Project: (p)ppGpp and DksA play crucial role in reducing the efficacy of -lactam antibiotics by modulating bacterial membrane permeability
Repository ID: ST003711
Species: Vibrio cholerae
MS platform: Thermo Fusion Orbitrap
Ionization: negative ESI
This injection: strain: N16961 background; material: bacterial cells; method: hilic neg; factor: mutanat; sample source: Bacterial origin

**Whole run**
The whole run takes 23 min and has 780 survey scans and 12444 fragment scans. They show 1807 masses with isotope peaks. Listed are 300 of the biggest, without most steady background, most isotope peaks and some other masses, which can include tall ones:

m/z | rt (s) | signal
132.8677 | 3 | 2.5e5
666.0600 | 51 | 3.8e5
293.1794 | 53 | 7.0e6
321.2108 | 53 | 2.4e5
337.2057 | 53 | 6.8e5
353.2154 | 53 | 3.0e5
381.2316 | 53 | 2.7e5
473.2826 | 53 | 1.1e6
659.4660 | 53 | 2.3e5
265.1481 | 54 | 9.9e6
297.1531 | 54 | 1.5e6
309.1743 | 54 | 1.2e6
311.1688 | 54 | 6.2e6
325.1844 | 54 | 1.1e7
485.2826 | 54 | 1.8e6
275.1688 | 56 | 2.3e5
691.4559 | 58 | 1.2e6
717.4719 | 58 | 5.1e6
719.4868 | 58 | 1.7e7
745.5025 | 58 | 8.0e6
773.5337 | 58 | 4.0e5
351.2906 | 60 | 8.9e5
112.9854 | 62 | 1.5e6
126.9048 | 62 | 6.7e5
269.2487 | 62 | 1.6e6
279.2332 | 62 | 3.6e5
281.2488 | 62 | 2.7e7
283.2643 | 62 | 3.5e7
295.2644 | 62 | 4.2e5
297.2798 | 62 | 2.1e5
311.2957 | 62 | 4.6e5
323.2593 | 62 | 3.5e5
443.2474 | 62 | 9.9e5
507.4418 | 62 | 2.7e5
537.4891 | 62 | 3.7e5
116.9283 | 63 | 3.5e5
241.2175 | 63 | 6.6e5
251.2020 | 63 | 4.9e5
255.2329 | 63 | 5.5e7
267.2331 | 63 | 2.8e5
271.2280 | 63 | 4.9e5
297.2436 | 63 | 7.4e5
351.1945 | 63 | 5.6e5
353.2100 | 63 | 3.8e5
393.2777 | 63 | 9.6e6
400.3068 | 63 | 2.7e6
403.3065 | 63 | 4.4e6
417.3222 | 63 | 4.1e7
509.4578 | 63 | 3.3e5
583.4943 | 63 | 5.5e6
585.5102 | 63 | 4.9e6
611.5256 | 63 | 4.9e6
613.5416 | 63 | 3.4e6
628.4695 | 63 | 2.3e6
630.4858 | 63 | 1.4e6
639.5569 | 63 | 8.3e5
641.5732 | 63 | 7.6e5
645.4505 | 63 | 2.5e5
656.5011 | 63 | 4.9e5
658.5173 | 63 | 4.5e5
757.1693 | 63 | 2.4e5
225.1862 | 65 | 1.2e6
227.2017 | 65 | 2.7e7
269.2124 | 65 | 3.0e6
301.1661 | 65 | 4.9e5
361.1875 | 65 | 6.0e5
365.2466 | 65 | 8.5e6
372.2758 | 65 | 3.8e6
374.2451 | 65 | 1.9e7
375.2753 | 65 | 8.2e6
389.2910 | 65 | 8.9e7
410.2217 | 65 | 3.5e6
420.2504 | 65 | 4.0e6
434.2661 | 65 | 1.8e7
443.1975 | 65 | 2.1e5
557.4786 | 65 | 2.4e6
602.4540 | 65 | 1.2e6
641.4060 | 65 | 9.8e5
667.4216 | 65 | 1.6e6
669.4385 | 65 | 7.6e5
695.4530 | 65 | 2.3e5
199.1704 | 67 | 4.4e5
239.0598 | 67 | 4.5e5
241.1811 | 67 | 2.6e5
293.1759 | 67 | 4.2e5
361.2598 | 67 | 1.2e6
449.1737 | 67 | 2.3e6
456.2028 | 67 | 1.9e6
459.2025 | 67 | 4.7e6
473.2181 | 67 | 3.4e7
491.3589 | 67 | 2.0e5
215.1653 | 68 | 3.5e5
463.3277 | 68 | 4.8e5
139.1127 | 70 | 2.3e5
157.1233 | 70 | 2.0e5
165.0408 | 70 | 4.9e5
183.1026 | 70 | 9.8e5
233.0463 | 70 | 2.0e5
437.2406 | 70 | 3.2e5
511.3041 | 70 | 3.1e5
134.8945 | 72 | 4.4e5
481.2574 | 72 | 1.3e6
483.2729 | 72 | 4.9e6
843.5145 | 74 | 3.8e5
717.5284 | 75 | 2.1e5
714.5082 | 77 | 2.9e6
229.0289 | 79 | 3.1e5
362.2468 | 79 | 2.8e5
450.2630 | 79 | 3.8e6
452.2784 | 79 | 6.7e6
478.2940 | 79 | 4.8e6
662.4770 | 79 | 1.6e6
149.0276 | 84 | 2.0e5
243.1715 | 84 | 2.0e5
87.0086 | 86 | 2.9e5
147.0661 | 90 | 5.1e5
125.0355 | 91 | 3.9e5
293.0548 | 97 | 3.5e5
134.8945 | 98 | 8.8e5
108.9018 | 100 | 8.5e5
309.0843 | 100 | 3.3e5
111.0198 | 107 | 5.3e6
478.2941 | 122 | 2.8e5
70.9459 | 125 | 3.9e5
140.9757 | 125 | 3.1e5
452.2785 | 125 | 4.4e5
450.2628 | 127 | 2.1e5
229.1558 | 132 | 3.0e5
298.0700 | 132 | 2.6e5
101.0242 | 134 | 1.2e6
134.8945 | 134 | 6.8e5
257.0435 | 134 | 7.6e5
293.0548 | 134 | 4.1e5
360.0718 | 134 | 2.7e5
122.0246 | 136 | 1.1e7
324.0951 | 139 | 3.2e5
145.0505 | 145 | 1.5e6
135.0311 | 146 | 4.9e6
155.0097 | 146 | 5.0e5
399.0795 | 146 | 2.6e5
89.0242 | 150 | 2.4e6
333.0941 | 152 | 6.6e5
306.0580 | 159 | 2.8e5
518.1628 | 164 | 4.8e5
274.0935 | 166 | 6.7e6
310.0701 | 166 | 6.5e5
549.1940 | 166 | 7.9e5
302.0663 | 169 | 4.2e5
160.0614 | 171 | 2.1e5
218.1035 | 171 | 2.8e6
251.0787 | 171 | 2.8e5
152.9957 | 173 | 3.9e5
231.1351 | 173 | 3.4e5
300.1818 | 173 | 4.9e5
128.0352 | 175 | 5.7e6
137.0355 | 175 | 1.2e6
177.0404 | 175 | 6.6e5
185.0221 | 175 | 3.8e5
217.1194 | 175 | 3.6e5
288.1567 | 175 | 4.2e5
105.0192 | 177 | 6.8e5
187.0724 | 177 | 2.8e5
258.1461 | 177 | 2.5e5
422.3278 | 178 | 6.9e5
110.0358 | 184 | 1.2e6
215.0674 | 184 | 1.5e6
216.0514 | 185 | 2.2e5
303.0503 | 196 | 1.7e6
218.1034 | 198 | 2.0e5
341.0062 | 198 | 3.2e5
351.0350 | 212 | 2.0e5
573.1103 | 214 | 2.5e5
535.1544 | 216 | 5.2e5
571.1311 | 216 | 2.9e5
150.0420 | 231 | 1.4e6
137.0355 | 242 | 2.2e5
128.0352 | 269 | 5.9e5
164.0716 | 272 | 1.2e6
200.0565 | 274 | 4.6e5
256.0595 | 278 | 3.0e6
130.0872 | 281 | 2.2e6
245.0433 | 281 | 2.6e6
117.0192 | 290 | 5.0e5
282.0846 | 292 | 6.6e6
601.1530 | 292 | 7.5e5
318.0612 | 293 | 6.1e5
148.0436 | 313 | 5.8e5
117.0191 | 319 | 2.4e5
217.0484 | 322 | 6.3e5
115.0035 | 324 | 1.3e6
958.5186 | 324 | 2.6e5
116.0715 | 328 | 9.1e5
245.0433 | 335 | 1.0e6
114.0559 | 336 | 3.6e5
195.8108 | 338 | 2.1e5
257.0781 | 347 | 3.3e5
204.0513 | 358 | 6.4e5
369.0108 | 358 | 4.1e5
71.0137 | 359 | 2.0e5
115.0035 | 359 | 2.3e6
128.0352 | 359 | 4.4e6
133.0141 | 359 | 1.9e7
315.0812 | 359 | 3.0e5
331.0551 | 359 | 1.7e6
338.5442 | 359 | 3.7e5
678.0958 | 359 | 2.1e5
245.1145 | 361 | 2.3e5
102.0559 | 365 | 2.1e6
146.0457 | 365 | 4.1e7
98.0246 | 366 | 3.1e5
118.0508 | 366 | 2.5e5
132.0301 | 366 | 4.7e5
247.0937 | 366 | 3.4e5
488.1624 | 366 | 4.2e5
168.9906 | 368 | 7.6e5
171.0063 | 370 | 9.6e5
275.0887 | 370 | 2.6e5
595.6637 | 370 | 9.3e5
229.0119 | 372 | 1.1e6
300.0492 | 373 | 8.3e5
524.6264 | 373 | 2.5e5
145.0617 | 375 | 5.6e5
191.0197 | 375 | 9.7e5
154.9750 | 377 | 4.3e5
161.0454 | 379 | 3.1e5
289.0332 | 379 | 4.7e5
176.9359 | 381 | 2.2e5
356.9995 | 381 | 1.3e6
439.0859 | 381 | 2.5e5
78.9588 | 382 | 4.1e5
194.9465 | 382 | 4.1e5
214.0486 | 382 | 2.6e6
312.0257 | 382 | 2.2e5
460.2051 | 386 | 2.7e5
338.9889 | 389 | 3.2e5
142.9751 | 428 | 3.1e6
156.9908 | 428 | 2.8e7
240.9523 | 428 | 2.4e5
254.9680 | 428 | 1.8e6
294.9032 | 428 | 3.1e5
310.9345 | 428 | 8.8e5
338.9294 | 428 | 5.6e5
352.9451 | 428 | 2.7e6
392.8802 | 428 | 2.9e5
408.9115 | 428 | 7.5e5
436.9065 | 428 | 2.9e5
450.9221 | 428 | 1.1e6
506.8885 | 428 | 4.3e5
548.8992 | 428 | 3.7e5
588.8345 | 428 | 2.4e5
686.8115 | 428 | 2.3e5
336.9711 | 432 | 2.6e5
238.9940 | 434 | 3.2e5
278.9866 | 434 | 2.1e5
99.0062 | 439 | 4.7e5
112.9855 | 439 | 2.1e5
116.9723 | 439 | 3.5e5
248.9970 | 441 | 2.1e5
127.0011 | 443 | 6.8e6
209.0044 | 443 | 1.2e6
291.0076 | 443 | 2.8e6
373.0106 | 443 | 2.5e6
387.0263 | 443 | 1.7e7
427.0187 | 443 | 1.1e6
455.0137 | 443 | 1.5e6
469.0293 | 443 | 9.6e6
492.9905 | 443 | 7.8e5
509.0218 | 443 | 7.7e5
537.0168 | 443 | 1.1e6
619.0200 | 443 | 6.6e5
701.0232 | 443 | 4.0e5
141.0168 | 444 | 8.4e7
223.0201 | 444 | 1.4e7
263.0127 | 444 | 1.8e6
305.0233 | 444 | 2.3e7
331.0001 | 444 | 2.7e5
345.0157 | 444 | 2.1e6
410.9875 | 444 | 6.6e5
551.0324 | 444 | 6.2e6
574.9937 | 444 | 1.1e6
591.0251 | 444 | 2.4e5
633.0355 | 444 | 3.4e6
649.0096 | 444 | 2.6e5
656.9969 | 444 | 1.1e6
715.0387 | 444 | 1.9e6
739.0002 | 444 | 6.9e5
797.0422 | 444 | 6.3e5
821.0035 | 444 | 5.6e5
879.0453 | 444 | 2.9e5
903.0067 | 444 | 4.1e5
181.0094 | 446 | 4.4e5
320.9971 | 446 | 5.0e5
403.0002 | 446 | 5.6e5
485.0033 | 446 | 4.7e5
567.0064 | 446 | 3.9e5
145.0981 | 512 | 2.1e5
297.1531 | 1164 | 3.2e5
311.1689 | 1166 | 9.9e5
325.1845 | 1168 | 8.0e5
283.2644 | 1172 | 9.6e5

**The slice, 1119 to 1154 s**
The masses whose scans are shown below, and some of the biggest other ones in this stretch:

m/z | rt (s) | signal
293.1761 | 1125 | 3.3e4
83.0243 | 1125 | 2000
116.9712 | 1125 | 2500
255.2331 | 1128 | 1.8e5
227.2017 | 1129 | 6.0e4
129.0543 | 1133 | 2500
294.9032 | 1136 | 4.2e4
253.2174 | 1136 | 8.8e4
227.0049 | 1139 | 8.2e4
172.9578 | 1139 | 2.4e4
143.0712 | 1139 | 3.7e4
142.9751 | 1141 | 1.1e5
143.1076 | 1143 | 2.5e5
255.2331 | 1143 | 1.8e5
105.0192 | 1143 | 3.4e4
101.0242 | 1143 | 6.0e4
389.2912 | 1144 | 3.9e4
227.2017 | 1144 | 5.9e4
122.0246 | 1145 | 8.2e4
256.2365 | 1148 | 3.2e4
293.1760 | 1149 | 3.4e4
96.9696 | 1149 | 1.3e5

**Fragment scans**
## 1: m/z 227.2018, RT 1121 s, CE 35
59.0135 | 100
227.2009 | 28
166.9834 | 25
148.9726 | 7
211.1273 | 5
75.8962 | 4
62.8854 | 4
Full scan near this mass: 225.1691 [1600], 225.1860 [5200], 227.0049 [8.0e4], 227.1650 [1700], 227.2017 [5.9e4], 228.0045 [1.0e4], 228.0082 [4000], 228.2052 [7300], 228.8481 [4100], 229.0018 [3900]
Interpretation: Likely formula C14H28O2 ([M-H]-, ion C14H27O2-). Likely class: Fatty Acyls.
Chance of each structure for C14H28O2 [M-H]-:
Dodecyl acetate, CCCCCCCCCCCCOC(C)=O 0.11
Myristic acid, CCCCCCCCCCCCCC(=O)O 0.10
none of these 0.79
Assigned peaks:
m/z 227.2009 C14H27O2- precursor
m/z 59.0135 C2H3O2-

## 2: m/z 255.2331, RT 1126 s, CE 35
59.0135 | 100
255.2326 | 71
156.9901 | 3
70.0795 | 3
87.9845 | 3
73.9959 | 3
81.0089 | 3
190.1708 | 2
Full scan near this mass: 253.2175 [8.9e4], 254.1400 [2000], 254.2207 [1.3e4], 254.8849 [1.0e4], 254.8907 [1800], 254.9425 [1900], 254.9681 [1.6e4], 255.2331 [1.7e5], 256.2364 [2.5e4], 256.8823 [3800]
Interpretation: Ion formula C16H31O2-; adduct and structure open.
Chance of each structure for C16H32O2 [M-H]-:
Tetradecyl acetate, CCCCCCCCCCCCCCOC(C)=O 0.14
tetradecan-2-yl acetate, CCCCCCCCCCCCC(C)OC(C)=O 0.04
tetradecan-5-yl acetate, CCCCCCCCCC(CCCC)OC(C)=O 0.03
none of these 0.79
Assigned peaks:
m/z 255.2326 C16H31O2- precursor
m/z 59.0135 C2H3O2-

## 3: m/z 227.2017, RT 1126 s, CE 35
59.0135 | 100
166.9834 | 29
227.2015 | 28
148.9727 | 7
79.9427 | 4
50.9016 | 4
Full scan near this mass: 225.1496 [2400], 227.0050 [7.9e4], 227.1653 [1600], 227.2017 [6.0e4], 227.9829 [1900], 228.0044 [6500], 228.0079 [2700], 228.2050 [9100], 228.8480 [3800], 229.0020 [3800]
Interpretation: Likely formula C14H28O2 ([M-H]-, ion C14H27O2-). Likely class: Fatty Acyls.
Chance of each structure for C14H28O2 [M-H]-:
Dodecyl acetate, CCCCCCCCCCCCOC(C)=O 0.11
Myristic acid, CCCCCCCCCCCCCC(=O)O 0.10
none of these 0.79
Assigned peaks:
m/z 227.2015 C14H27O2- precursor
m/z 59.0135 C2H3O2-

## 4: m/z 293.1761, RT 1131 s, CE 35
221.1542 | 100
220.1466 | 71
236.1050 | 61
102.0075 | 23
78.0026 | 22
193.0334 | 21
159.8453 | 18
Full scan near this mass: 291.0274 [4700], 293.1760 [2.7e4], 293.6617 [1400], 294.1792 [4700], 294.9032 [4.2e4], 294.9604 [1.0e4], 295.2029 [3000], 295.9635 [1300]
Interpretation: Ion formula C17H25O4-; adduct and structure open.
Assigned peaks:
m/z 236.1050 C13H16O4-•
m/z 221.1542 C14H21O2-
m/z 220.1466 C14H20O2-•

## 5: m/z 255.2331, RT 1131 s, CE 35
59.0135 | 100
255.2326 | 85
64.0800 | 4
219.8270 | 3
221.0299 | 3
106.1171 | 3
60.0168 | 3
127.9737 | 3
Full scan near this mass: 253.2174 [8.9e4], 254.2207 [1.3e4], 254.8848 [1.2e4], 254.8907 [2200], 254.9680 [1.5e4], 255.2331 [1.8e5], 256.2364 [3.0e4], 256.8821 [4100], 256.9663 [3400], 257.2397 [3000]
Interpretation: Ion formula C16H31O2-; adduct and structure open.
Chance of each structure for C16H32O2 [M-H]-:
Tetradecyl acetate, CCCCCCCCCCCCCCOC(C)=O 0.14
tetradecan-2-yl acetate, CCCCCCCCCCCCC(C)OC(C)=O 0.04
tetradecan-7-yl acetate, CCCCCCCC(CCCCCC)OC(C)=O 0.03
none of these 0.79
Assigned peaks:
m/z 255.2326 C16H31O2- precursor
m/z 59.0135 C2H3O2-

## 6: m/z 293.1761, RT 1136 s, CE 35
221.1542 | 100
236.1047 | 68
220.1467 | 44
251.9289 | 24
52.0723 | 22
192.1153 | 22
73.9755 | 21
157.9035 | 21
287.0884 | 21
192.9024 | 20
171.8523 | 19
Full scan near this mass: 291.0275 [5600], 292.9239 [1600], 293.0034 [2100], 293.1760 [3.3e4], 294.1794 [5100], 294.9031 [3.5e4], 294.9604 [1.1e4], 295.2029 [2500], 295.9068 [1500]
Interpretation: Ion formula C17H25O4-; adduct and structure open.
Assigned peaks:
m/z 236.1047 C13H16O4-•
m/z 221.1542 C14H21O2-
m/z 220.1467 C14H20O2-•
m/z 192.1153 C12H16O2-•

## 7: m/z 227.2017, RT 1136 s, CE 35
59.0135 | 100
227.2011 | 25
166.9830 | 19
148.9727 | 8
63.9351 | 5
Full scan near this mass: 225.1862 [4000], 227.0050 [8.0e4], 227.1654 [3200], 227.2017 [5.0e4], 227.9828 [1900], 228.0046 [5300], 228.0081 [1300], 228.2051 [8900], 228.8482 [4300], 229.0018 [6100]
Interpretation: Likely formula C14H28O2 ([M-H]-, ion C14H27O2-). Likely class: Fatty Acyls.
Chance of each structure for C14H28O2 [M-H]-:
Dodecyl acetate, CCCCCCCCCCCCOC(C)=O 0.11
Myristic acid, CCCCCCCCCCCCCC(=O)O 0.10
none of these 0.79
Assigned peaks:
m/z 227.2011 C14H27O2- precursor
m/z 59.0135 C2H3O2-

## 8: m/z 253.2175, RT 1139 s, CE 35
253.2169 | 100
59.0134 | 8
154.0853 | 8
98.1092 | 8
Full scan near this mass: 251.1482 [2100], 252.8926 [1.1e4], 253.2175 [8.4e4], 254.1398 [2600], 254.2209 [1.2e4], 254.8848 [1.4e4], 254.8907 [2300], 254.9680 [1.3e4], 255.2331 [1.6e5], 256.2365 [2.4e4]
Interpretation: Ion formula C16H29O2-; adduct and structure open.
Chance of each structure for C16H30O2 [M-H]-:
11Z-Tetradecenyl acetate, CCC=CCCCCCCCCCCOC(C)=O 0.25
12-methyltridec-11-enyl acetate, CC(=O)OCCCCCCCCCCC=C(C)C 0.03
none of these 0.72
Assigned peaks:
m/z 253.2169 C16H29O2- precursor
m/z 59.0134 C2H3O2-

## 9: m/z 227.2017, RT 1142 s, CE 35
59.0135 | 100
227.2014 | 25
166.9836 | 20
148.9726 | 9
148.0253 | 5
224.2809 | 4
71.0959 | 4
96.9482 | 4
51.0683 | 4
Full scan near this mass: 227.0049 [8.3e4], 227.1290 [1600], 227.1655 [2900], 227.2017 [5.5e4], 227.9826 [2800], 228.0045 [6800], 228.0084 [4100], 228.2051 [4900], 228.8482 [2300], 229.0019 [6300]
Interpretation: Likely formula C14H28O2 ([M-H]-, ion C14H27O2-). Likely class: Fatty Acyls.
Chance of each structure for C14H28O2 [M-H]-:
Dodecyl acetate, CCCCCCCCCCCCOC(C)=O 0.11
Myristic acid, CCCCCCCCCCCCCC(=O)O 0.10
none of these 0.79
Assigned peaks:
m/z 227.2014 C14H27O2- precursor
m/z 59.0135 C2H3O2-

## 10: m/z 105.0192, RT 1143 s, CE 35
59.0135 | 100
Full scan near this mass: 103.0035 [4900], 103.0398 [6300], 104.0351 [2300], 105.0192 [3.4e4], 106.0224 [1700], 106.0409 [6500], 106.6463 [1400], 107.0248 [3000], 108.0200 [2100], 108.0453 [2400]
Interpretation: Ion formula C3H5O4-; adduct and structure open. A better scan would help confirm this.
Assigned peaks:
m/z 59.0135 C2H3O2-

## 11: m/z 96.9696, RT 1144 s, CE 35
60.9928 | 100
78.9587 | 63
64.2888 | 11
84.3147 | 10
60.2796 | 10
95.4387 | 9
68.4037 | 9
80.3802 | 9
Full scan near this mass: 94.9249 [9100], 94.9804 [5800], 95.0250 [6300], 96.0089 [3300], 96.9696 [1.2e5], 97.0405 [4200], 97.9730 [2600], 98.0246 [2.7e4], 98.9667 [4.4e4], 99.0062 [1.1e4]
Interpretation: Likely formula CH3ClO3 ([M-H]-, ion CH2ClO3-). A better scan would help confirm this.
Chance of each structure:
chloromethanetriol, OC(O)(O)Cl as [M-H]- 0.28
Carbonic acid, O=C(O)O as [M+Cl]- 0.14
none of these 0.58
Assigned peaks:
m/z 78.9587 CClO2-
m/z 60.9928 CHO3-

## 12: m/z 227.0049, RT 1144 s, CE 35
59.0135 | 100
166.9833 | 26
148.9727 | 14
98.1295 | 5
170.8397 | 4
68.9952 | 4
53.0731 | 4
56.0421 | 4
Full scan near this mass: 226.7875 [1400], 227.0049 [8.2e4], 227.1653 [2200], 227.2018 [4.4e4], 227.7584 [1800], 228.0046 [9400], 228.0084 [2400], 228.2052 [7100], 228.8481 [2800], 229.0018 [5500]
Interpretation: Mass differences fit C2H4O2 to 166.9833. Ranked ion formulas (unconfirmed): C6H11O5S2-, score 0.29.

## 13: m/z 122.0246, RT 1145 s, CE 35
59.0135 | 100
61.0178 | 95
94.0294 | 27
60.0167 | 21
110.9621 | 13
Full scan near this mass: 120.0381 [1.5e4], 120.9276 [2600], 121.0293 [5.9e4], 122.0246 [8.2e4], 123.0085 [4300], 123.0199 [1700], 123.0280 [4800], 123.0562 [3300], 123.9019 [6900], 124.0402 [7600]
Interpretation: Likely formula C6H5NO2 ([M-H]-, ion C6H4NO2-).

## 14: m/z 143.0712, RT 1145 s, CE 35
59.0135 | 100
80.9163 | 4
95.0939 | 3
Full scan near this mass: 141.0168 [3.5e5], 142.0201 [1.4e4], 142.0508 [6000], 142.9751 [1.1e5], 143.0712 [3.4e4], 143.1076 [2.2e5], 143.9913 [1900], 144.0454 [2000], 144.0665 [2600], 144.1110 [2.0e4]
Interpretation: Likely formula C7H12O3 ([M-H]-, ion C7H11O3-). The spectrum may be mixed.
Assigned peaks:
m/z 59.0135 C2H3O2-

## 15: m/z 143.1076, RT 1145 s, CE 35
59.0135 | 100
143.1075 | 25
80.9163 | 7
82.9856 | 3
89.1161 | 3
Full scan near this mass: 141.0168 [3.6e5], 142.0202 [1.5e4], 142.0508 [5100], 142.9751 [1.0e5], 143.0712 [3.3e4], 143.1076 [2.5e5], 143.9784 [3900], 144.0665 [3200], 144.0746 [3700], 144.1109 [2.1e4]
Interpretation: Likely formula C8H16O2 ([M-H]-, ion C8H15O2-).
Chance of each structure for C8H16O2 [M-H]-:
Hexyl acetate, CCCCCCOC(C)=O 0.25
none of these 0.75
Assigned peaks:
m/z 143.1075 C8H15O2- precursor
m/z 59.0135 C2H3O2-

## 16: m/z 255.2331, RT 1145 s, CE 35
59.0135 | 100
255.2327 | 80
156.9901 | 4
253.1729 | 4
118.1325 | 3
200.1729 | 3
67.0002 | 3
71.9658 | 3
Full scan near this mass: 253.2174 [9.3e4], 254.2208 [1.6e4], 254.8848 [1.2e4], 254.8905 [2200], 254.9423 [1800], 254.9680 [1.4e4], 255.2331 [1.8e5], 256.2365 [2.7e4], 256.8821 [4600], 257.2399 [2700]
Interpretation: Ion formula C16H31O2-; adduct and structure open.
Chance of each structure for C16H32O2 [M-H]-:
Tetradecyl acetate, CCCCCCCCCCCCCCOC(C)=O 0.13
tetradecan-2-yl acetate, CCCCCCCCCCCCC(C)OC(C)=O 0.04
tetradecan-5-yl acetate, CCCCCCCCCC(CCCC)OC(C)=O 0.03
none of these 0.80
Assigned peaks:
m/z 255.2327 C16H31O2- precursor
m/z 59.0135 C2H3O2-

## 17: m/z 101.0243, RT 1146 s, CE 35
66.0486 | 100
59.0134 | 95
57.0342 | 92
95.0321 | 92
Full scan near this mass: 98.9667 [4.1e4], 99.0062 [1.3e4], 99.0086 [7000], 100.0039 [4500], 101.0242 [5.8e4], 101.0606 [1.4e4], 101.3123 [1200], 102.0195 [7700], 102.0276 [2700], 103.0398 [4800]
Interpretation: Ion formula probably C4H5O3-. Some main peaks are unassigned, so the spectrum may be mixed.

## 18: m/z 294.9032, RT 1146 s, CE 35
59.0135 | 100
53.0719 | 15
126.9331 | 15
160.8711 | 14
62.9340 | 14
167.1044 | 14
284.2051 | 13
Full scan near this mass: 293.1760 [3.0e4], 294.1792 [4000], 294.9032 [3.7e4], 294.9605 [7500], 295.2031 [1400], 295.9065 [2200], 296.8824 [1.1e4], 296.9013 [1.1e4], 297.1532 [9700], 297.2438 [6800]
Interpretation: Reads as salt cluster ion (C4H6O8ClK2-). A better scan would help confirm this.

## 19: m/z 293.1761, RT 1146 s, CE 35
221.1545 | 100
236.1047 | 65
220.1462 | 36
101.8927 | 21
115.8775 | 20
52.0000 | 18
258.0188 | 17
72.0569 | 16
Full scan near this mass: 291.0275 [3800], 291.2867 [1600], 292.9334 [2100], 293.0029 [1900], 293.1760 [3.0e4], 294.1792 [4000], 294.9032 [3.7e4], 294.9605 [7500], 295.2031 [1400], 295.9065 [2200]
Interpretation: Ion formula C17H25O4-; adduct and structure open.
Assigned peaks:
m/z 236.1047 C13H16O4-•
m/z 221.1545 C14H21O2-
m/z 220.1462 C14H20O2-•

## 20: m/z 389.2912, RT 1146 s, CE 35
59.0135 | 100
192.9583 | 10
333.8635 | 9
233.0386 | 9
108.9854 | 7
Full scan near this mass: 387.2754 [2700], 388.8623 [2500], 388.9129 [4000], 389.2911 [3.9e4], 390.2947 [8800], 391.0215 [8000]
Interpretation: Ion formula C21H41O6-; adduct and structure open.
Assigned peaks:
m/z 59.0135 C2H3O2-

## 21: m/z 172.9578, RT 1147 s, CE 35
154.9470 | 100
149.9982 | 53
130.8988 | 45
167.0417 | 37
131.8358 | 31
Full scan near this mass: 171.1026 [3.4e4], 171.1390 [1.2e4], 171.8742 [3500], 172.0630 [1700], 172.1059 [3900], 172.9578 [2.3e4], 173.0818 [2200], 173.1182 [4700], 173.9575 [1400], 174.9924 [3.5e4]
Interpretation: Likely inorganic or metal-containing ion.

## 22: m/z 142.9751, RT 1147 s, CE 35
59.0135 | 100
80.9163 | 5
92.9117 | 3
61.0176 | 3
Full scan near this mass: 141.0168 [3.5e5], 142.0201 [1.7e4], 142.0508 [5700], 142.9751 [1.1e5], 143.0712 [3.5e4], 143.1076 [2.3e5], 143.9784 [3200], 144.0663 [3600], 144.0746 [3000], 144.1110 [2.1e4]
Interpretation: Ion formula probably C2H4ClO5-. This ion alone may not settle the call. The spectrum may be mixed.

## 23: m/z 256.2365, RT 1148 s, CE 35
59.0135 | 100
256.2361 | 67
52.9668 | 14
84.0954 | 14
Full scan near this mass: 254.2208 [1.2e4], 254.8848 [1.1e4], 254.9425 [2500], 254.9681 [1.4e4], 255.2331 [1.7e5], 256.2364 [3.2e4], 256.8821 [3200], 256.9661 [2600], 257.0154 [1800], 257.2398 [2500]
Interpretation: Likely formula C16H32O2 ([M-H]-, ion C16H31O2-). What was isolated is the M+1 isotope of that ion.

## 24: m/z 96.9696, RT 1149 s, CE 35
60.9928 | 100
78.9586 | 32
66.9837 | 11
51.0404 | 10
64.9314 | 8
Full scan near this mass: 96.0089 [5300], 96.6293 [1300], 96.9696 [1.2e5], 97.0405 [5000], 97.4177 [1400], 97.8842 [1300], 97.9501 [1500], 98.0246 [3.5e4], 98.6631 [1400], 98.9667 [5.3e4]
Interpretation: Ion formula probably CH2ClO3-. A better scan would help confirm this.
Chance of each structure:
chloromethanetriol, OC(O)(O)Cl as [M-H]- 0.21
Carbonic acid, O=C(O)O as [M+Cl]- 0.12
none of these 0.67
Assigned peaks:
m/z 78.9586 CClO2-
m/z 60.9928 CHO3-

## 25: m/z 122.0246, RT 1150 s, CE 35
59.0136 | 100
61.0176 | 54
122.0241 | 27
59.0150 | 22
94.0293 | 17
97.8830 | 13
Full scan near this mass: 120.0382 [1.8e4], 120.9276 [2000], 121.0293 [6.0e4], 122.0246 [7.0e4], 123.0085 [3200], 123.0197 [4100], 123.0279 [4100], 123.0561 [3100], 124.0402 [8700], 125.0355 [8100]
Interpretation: Ion formula C6H4NO2-; adduct and structure open. A better scan would help confirm this.

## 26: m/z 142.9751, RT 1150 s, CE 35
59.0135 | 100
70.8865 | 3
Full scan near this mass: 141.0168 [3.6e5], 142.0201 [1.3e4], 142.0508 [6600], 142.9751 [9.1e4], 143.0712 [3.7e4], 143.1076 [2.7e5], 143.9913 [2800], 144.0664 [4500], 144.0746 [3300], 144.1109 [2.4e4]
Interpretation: Ion formula probably C2H4ClO5-. This ion alone may not settle the call. The spectrum may be mixed.

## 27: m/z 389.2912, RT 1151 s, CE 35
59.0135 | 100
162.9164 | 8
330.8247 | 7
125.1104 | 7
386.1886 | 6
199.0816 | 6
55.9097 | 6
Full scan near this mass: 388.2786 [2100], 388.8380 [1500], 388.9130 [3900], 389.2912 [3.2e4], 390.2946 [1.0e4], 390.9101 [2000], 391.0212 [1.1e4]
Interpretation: Ion formula probably C21H41O6-.
Assigned peaks:
m/z 59.0135 C2H3O2-

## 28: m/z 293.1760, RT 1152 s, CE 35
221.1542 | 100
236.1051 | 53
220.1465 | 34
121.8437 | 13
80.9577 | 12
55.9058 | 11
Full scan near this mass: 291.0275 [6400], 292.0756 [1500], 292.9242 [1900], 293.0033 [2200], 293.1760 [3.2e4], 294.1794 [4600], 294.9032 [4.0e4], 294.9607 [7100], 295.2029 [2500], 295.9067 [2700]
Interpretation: Ranked ion formulas (unconfirmed): C17H25O4-, score 0.90.

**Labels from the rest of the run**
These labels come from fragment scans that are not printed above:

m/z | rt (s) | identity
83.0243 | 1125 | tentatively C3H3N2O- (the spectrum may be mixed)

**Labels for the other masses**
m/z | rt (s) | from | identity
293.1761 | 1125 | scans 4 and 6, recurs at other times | C17H25O4- (perhaps background, or a peak's tail)
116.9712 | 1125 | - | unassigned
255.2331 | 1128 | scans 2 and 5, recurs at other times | C16H31O2- (perhaps background, or a peak's tail)
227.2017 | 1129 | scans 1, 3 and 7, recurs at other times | probably C14H28O2 [M-H]- (perhaps background, or a peak's tail)
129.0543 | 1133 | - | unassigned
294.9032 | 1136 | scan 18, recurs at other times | probably a salt cluster ion (perhaps background, or a peak's tail)
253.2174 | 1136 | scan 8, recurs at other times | C16H29O2- (perhaps background, or a peak's tail)
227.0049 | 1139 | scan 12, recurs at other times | unassigned (perhaps background, or a peak's tail)
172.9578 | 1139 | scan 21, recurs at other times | probably an inorganic or metal-containing ion (perhaps background, or a peak's tail)
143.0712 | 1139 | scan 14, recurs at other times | probably C7H12O3 [M-H]- (the spectrum may be mixed) (perhaps background, or a peak's tail)
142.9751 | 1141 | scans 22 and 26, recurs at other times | tentatively C2H4ClO5- (the spectrum may be mixed) (perhaps background, or a peak's tail)
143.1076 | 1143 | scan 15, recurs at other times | probably C8H16O2 [M-H]- (perhaps background, or a peak's tail)
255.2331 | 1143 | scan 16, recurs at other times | C16H31O2- (perhaps background, or a peak's tail)
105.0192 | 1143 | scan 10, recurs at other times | probably C3H5O4- (perhaps background, or a peak's tail)
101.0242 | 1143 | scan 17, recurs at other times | tentatively C4H5O3- (the spectrum may be mixed) (perhaps background, or a peak's tail)
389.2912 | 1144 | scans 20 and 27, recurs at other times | C21H41O6- (perhaps background, or a peak's tail)
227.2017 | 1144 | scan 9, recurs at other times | probably C14H28O2 [M-H]- (perhaps background, or a peak's tail)
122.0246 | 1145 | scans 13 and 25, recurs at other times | probably C6H5NO2 [M-H]- (perhaps background, or a peak's tail)
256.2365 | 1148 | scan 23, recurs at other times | perhaps an isotope peak of C16H31O2- (perhaps background, or a peak's tail)
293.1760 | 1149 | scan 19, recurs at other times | C17H25O4- (perhaps background, or a peak's tail)
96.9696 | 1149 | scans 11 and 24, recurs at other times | probably CH3ClO3 [M-H]- (perhaps background, or a peak's tail)